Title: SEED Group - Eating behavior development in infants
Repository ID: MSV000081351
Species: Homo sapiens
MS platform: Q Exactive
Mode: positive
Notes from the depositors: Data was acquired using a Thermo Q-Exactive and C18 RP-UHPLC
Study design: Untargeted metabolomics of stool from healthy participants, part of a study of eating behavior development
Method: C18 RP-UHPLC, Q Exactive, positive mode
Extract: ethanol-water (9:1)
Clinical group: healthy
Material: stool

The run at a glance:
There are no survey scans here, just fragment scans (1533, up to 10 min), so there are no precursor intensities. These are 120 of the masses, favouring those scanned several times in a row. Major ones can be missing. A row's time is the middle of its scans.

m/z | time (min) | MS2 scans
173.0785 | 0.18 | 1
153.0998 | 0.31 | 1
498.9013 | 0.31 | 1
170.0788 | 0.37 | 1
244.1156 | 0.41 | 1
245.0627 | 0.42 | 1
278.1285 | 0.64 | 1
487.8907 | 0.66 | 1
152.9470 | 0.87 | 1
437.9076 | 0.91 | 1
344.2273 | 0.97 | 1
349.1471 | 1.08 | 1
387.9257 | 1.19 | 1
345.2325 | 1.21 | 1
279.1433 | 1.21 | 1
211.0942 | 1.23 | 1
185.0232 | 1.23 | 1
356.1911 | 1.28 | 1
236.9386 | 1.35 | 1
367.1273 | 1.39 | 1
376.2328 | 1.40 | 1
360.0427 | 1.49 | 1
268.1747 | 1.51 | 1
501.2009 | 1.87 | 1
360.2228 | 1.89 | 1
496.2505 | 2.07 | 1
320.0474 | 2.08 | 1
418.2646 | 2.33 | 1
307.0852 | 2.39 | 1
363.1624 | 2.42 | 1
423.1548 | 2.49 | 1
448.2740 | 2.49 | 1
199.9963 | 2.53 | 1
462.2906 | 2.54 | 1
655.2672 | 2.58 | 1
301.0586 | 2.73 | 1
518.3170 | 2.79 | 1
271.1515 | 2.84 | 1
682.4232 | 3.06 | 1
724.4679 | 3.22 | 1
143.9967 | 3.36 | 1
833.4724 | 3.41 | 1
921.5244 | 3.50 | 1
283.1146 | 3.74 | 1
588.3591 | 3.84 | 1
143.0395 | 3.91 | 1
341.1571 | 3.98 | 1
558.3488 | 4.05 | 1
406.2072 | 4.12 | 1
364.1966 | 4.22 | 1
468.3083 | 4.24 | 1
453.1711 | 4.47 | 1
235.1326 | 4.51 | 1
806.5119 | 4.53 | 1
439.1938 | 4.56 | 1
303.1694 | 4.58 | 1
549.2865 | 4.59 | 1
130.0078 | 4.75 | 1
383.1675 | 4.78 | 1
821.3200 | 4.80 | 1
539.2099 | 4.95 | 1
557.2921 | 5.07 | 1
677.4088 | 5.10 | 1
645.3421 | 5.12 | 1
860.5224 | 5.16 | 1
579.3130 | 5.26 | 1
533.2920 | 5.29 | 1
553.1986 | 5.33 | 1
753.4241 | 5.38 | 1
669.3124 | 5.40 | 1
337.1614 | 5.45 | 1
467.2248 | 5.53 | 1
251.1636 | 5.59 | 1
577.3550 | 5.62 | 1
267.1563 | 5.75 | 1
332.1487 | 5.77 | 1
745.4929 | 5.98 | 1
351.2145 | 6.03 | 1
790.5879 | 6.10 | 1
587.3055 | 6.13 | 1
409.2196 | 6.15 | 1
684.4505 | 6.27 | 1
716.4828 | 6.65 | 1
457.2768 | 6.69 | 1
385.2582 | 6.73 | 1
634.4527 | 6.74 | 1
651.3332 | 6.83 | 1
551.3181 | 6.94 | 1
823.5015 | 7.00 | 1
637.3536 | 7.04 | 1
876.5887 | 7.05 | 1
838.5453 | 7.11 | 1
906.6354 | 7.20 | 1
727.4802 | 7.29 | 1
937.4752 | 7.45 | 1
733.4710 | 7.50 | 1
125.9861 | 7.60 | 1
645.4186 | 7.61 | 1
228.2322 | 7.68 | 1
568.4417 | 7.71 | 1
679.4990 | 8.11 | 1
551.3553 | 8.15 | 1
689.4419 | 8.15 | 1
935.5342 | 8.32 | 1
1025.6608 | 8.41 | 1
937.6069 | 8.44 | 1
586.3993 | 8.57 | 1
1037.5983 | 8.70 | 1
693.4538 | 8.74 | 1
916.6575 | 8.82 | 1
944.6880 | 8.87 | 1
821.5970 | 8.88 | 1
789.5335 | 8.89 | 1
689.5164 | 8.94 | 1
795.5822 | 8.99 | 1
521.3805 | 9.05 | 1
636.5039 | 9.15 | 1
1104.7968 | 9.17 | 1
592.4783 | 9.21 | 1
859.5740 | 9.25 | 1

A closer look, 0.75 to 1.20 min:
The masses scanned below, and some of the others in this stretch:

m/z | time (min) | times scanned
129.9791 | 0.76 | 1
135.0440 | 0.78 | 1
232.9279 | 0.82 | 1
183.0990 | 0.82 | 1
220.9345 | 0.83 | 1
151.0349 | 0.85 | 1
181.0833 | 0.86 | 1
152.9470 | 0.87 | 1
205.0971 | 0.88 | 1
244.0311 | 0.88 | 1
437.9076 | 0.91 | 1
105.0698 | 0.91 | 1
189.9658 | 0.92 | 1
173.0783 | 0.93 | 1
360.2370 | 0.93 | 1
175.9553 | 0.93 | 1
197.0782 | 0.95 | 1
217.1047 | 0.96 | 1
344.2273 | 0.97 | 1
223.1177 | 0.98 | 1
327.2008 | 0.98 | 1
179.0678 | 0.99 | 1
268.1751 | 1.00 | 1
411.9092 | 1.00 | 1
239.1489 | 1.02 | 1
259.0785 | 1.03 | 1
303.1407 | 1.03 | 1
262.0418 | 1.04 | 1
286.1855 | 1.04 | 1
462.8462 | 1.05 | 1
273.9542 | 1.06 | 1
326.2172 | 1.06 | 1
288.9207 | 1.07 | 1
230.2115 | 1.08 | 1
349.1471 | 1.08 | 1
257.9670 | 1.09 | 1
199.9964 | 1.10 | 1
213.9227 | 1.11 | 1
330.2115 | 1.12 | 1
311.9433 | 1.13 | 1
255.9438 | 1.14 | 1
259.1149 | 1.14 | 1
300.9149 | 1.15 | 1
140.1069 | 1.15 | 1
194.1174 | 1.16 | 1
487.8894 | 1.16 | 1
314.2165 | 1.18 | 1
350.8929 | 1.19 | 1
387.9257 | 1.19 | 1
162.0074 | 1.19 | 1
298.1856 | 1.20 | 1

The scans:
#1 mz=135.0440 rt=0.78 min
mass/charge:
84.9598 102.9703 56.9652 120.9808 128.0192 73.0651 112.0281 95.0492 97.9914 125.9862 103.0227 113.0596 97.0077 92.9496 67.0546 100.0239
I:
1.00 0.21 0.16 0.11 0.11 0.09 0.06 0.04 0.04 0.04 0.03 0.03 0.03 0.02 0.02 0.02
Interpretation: Likely calcium adduct ion: CaC2H11N2O2+.

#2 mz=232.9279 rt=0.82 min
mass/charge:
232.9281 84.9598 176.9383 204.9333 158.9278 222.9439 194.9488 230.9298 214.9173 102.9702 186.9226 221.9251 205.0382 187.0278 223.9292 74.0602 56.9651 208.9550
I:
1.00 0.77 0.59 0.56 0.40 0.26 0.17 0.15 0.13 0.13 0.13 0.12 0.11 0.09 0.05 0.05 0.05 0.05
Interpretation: Reads as inorganic or metal-containing ion.

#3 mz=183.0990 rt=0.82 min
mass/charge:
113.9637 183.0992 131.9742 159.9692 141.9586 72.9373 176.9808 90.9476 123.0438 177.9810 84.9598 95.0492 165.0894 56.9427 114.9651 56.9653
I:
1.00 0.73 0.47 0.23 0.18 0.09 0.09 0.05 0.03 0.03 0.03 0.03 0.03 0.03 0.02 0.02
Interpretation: Reads as inorganic or metal-containing ion. This scan alone may not settle the call.

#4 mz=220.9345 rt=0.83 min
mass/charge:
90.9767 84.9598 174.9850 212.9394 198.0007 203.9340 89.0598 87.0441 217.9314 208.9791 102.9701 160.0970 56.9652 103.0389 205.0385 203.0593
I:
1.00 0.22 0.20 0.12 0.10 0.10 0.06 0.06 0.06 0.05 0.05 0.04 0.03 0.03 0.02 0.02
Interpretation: Reads as inorganic or metal-containing ion.

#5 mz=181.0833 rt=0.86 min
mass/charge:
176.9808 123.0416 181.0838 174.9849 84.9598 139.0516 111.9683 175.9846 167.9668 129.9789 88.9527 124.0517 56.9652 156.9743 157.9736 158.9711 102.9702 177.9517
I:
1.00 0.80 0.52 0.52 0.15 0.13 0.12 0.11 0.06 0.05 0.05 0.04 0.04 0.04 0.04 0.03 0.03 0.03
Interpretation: Ion formula C8H14NaO3+; adduct and structure open. This ion alone may not settle the call. Much of the strong signal is not assigned to this ion.

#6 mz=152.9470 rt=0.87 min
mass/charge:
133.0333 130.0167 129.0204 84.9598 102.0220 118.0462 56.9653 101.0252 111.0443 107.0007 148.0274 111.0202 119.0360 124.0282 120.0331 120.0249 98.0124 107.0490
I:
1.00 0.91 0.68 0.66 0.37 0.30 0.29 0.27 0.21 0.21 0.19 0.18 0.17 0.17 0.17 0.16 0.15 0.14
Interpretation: No formula scored well. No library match.

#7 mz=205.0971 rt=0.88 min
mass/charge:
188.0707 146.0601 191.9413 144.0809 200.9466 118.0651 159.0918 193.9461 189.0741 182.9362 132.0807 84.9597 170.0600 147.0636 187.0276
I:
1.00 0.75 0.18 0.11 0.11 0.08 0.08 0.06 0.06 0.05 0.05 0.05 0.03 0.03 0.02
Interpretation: Tryptophan, C11H12N2O2, [M+H]+, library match (level 2). SMILES NC(Cc1c[nH]c2ccccc12)C(=O)O The spectrum does not separate it from O=C(O)CNCc1c[nH]c2ccccc12. (Organoheterocyclic compounds > Indoles and derivatives).
Assigned peaks:
  m/z 118.0651 C8H8N+ loss of C3H5NO2
  m/z 132.0807 C9H10N+ loss of C2H3NO2
  m/z 144.0809 C10H10N+ loss of CH3NO2
  m/z 146.0601 C9H8NO+ loss of C2H5NO
  m/z 159.0918 C10H11N2+ loss of CH2O2
  m/z 170.0600 C11H8NO+ loss of H2O + NH3
  m/z 188.0707 C11H10NO2+ loss of NH3

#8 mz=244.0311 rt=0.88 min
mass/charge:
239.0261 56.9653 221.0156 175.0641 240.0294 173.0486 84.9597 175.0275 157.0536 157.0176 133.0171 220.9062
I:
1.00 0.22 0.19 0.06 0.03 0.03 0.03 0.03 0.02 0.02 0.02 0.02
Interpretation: Likely calcium adduct ion: CaC8H14NO3S+.

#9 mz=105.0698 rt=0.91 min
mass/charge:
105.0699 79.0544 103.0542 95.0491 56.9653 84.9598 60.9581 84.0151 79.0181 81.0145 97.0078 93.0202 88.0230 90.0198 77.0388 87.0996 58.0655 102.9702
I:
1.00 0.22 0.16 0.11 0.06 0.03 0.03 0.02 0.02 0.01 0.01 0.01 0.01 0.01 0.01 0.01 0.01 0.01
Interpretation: Ion formula C8H9+; adduct and structure open.

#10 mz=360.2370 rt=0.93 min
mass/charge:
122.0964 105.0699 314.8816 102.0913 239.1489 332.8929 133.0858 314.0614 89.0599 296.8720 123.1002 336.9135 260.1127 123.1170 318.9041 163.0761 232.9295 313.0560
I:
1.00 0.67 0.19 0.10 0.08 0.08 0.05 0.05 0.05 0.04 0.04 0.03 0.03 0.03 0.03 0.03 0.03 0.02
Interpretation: Tentative composition C18H34NO6+.
Assigned peaks:
  m/z 89.0599 C4H9O2+
  m/z 105.0699 C8H9+
  m/z 239.1489 C10H23O6+

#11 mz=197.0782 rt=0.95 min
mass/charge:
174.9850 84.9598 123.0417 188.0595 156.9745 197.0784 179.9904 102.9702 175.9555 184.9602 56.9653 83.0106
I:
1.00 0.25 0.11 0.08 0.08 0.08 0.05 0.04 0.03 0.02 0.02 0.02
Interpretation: Tentative composition C8H14NaO4+. This spectrum alone may not be enough to confirm it. Much of the strong signal is not assigned to this ion.

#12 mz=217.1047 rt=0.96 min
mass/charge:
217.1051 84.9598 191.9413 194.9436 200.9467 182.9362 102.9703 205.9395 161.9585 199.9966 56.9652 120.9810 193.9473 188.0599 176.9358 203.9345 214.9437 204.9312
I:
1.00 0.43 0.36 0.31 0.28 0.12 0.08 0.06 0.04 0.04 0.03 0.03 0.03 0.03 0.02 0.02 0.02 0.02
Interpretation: Reads as inorganic or metal-containing ion.

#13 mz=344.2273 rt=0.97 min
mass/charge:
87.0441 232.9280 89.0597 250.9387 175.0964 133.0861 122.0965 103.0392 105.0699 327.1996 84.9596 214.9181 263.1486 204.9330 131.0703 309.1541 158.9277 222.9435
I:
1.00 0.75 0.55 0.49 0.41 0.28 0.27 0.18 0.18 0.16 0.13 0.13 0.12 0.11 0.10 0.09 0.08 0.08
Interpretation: Tentative composition C14H34NO8+.
Assigned peaks:
  m/z 87.0441 C4H7O2+
  m/z 89.0597 C4H9O2+
  m/z 103.0392 C4H7O3+
  m/z 105.0699 C8H9+
  m/z 131.0703 C6H11O3+
  m/z 175.0964 C8H15O4+
  m/z 263.1486 C12H23O6+

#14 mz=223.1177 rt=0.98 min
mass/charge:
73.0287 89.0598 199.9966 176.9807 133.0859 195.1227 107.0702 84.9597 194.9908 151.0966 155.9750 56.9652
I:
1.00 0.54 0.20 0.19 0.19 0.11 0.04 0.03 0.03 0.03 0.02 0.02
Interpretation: Likely 2-[2-[2-(2-hydroxyethoxy)ethoxy]ethoxy]ethyl formate, O=COCCOCCOCCOCCO (C9H18O6, [M+H]+). Class: Carboxylic acids and derivatives.
Assigned peaks:
  m/z 73.0287 C3H5O2+
  m/z 89.0598 C4H9O2+ (piece *CCOCCO)
  m/z 195.1227 C8H19O5+ loss of CO
Candidates for C9H18O6 [M+H]+, with the chance of each:
  2-[2-[2-(2-hydroxyethoxy)ethoxy]ethoxy]ethyl formate, O=COCCOCCOCCOCCO (0.75)
  not listed (0.25)

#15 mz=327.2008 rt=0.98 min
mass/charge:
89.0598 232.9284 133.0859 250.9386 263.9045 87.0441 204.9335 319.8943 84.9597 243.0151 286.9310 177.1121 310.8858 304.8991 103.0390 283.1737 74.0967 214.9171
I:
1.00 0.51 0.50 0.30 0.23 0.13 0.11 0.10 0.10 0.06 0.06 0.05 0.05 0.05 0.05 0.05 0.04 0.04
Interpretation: Likely heptaethylene glycol, OCCOCCOCCOCCOCCOCCOCCO (C14H30O8, [M+H]+).
Assigned peaks:
  m/z 87.0441 C4H7O2+
  m/z 89.0598 C4H9O2+ (piece *CCOCCO)
  m/z 103.0390 C4H7O3+
  m/z 177.1121 C8H17O4+ (piece *CCOCCOCCOCCO)
Candidates for C14H30O8 [M+H]+, with the chance of each:
  heptaethylene glycol, OCCOCCOCCOCCOCCOCCOCCO (0.77)
  not listed (0.23)

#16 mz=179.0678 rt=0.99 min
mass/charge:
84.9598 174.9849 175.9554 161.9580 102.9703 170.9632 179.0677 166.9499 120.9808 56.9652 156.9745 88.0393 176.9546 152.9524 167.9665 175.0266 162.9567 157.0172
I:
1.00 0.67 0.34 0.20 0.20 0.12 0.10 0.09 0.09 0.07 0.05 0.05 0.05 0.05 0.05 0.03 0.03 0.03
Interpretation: Tentative composition C8H12NaO3+. This ion alone may not settle the call. Much of the strong signal is not assigned to this ion.

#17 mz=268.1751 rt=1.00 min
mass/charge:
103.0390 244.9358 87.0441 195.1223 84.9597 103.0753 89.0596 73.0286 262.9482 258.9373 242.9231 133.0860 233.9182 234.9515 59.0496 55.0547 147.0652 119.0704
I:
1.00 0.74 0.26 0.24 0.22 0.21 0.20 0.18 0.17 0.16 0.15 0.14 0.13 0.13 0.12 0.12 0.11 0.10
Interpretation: Small ions: 119.0704 C5H11O3+, 103.0753 C5H11O2+, 89.0596 C4H9O2+, 59.0496 C3H7O+, 55.0547 C4H7+. Often a marker: 89.0596 (polyethylene glycol unit); isomers are possible. No formula scored well. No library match.

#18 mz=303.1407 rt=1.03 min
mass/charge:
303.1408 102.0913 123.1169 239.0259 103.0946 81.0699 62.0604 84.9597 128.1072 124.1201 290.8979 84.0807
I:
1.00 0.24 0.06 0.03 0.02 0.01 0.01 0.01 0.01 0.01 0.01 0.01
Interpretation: Tentative composition C12H24NaO7+. This ion alone may not settle the call.

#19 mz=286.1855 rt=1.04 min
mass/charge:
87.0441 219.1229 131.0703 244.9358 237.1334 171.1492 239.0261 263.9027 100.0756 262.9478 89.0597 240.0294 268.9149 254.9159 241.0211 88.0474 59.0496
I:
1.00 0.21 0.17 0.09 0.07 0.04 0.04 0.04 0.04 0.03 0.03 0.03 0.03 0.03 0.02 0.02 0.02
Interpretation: Tentative composition C11H28NO7+.
Assigned peaks:
  m/z 87.0441 C4H7O2+
  m/z 131.0703 C6H11O3+
  m/z 219.1229 C10H19O5+
  m/z 237.1334 C10H21O6+
Candidates for C11H24O7 [M+NH4]+, with the chance of each:
  COC(O)COCCOCCOCCOCCO (0.47)
  not listed (0.53)

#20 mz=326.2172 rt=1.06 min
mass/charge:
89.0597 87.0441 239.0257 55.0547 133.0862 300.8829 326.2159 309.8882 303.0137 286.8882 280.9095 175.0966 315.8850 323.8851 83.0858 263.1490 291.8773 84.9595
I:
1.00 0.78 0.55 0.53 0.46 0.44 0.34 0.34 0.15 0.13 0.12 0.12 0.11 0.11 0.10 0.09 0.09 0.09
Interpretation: Likely formula C14H28O7 ([M+NH4]+, ion C14H32NO7+). This scan alone may not settle the call.
Assigned peaks:
  m/z 55.0547 C4H7+
  m/z 83.0858 C6H11+
  m/z 87.0441 C4H7O2+
  m/z 89.0597 C4H9O2+
  m/z 175.0966 C8H15O4+
  m/z 263.1490 C12H23O6+
  m/z 326.2159 C14H32NO7+ precursor
Candidates for C14H28O7 [M+NH4]+, with the chance of each:
  CCOCCOCCOCCOCCOCCOC(C)=O (0.11)
  CCOC(COCCOCCOCCOC(C)=O)OCC (in silico) (0.04)
  21-Crown-7, C1COCCOCCOCCOCCOCCOCCO1 (0.03)
  not listed (0.82)

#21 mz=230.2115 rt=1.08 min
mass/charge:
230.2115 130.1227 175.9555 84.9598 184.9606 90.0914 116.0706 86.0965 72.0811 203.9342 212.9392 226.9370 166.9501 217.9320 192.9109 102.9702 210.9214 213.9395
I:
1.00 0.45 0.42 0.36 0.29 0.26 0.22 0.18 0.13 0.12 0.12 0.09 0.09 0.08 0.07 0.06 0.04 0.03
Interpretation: Likely formula C13H27NO2 ([M+H]+, ion C13H28NO2+).

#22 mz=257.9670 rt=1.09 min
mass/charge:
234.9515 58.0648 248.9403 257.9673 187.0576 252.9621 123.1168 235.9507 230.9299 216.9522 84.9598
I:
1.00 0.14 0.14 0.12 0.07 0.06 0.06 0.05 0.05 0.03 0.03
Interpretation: No formula scored well. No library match.

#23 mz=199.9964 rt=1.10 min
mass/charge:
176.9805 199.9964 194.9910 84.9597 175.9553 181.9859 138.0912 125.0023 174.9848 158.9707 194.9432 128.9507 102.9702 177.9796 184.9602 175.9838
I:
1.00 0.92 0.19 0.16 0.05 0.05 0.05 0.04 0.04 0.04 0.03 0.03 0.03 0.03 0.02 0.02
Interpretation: Reads as inorganic or metal-containing ion.

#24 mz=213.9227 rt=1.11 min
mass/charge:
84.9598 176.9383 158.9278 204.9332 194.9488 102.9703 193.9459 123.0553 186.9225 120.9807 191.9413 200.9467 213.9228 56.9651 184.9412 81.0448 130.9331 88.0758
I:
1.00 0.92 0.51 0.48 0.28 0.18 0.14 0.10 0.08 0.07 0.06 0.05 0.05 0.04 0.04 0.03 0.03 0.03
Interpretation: Reads as inorganic or metal-containing ion.

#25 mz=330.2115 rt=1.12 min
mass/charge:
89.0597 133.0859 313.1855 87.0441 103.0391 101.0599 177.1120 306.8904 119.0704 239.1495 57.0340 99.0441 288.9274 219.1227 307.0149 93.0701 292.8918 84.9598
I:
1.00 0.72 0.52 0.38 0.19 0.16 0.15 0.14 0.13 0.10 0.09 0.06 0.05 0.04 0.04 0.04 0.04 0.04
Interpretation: Likely formula C13H28O8 ([M+NH4]+, ion C13H32NO8+).
Assigned peaks:
  m/z 57.0340 C3H5O+
  m/z 87.0441 C4H7O2+
  m/z 89.0597 C4H9O2+
  m/z 93.0701 C7H9+
  m/z 99.0441 C5H7O2+
  m/z 101.0599 C5H9O2+
  m/z 103.0391 C4H7O3+
  m/z 119.0704 C5H11O3+
  m/z 177.1120 C8H17O4+
  m/z 219.1227 C10H19O5+
  m/z 239.1495 C10H23O6+ loss of C3H9NO2
  m/z 313.1855 C13H29O8+ loss of NH3
Candidates for C13H28O8 [M+NH4]+, with the chance of each:
  OCCOCCOCCOCCOCCOCC(O)CO (0.37)
  not listed (0.63)

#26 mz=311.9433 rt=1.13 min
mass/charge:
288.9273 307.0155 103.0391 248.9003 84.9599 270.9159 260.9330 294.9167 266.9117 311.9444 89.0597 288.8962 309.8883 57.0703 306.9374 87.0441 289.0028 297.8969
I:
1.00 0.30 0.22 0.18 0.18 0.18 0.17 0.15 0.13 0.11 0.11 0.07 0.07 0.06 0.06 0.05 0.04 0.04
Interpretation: Reads as inorganic or metal-containing ion.

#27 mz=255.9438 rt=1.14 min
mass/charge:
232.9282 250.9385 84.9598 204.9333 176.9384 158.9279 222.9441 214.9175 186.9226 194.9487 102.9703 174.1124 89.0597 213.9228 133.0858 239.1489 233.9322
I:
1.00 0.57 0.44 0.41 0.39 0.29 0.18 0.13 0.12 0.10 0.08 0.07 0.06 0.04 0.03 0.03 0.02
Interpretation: Reads as inorganic or metal-containing ion.

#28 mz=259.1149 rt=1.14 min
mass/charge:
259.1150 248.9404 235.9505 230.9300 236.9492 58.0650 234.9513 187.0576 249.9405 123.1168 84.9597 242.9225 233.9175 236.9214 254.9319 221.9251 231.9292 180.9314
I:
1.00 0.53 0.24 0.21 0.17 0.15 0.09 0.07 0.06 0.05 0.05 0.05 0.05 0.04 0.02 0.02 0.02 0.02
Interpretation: Reads as inorganic or metal-containing ion.

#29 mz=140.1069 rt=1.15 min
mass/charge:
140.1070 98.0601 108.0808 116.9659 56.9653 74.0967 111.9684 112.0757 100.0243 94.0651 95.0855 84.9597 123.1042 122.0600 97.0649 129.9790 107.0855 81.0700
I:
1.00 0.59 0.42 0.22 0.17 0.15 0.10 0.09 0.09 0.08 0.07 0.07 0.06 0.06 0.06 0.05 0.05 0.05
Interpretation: Likely formula C8H13NO ([M+H]+, ion C8H14NO+).
Assigned peaks:
  m/z 74.0967 C4H12N+ loss of C4H2O
  m/z 81.0700 C6H9+ loss of C2H5NO
  m/z 94.0651 C6H8N+ loss of C2H6O
  m/z 95.0855 C7H11+ loss of CH3NO
  m/z 97.0649 C6H9O+ loss of C2H5N
  m/z 98.0601 C5H8NO+ loss of C3H6
  m/z 108.0808 C7H10N+ loss of CH4O
  m/z 112.0757 C6H10NO+ loss of C2H4
  m/z 140.1070 C8H14NO+ precursor

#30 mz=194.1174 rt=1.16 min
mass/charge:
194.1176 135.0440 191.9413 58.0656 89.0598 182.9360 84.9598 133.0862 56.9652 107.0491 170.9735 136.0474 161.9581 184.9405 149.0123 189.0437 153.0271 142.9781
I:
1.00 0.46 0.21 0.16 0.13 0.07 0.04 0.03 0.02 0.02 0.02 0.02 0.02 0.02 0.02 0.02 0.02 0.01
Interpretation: Ion formula C11H16NO2+; adduct and structure open.
Assigned peaks:
  m/z 58.0656 C3H8N+
  m/z 107.0491 C7H7O+ loss of C4H9NO
  m/z 135.0440 C8H7O2+ loss of C3H9N
  m/z 194.1176 C11H16NO2+ precursor
Candidates for C11H16NO2 [M]+, with the chance of each:
  (4-carboxyphenyl)methyl-trimethylazanium, C[N+](C)(C)Cc1ccc(C(=O)O)cc1 (0.28)
  not listed (0.72)

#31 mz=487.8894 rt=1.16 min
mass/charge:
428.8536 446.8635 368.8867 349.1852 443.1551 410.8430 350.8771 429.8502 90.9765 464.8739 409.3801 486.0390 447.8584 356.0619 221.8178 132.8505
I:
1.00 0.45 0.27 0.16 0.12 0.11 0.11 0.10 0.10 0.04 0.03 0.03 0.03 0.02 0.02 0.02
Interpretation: Reads as inorganic or metal-containing ion.

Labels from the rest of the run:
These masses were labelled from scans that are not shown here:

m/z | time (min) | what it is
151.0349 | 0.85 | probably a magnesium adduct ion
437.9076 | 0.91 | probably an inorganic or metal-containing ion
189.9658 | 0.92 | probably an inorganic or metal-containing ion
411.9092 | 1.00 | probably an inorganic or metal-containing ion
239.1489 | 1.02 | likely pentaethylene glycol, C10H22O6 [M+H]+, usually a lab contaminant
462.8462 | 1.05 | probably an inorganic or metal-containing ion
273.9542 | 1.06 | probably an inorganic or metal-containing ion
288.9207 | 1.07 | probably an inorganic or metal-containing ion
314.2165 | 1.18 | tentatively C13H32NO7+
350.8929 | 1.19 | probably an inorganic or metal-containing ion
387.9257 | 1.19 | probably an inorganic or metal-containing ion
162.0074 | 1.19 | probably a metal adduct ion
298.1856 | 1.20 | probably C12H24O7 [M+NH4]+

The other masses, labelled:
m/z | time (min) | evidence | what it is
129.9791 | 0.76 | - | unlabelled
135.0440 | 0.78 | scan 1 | probably a calcium adduct ion
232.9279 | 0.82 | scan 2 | probably an inorganic or metal-containing ion
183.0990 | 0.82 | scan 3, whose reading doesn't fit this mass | unlabelled
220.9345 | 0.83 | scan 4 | probably an inorganic or metal-containing ion
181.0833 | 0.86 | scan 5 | probably C8H14NaO3+ (the spectrum may be mixed)
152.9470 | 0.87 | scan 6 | unlabelled
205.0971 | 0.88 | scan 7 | putatively Tryptophan or an isomer, C11H12N2O2 [M+H]+
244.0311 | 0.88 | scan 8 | probably a calcium adduct ion
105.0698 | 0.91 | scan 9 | probably C8H9+
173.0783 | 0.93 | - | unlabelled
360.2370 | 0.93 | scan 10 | tentatively C18H34NO6+
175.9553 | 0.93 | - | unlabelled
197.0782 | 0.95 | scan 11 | tentatively C8H14NaO4+ (the spectrum may be mixed)
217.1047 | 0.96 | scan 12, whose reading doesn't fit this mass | unlabelled
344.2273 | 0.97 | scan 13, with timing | probably [M+NH4]+ of the molecule that gives 327.2008 (likely heptaethylene glycol), usually a lab contaminant
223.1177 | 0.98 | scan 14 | likely 2-[2-[2-(2-hydroxyethoxy)ethoxy]ethoxy]ethyl formate, C9H18O6 [M+H]+, usually a lab contaminant
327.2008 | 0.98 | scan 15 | likely heptaethylene glycol, C14H30O8 [M+H]+, usually a lab contaminant
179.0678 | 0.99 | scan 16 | tentatively C8H12NaO3+ (the spectrum may be mixed)
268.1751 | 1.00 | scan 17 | unlabelled
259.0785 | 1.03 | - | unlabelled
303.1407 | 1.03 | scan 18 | tentatively C12H24NaO7+
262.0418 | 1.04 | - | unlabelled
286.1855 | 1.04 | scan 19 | tentatively C11H28NO7+
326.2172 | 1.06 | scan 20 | probably C14H28O7 [M+NH4]+
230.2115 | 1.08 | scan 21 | probably C13H27NO2 [M+H]+
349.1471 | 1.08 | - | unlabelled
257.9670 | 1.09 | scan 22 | unlabelled
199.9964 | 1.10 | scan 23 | probably an inorganic or metal-containing ion
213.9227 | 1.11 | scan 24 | probably an inorganic or metal-containing ion
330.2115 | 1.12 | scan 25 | probably C13H28O8 [M+NH4]+
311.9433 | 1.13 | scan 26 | probably an inorganic or metal-containing ion
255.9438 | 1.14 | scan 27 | probably an inorganic or metal-containing ion
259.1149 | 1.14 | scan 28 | probably an inorganic or metal-containing ion
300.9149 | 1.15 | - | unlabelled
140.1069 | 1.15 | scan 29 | probably C8H13NO [M+H]+
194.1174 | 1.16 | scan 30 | C11H16NO2+
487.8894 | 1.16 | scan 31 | probably an inorganic or metal-containing ion

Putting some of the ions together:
- At 0.98 min, 2 masses probably come from one molecule, likely heptaethylene glycol (C14H30O8), usually a lab contaminant: 327.2008 [M+H]+ and 344.2273 [M+NH4]+.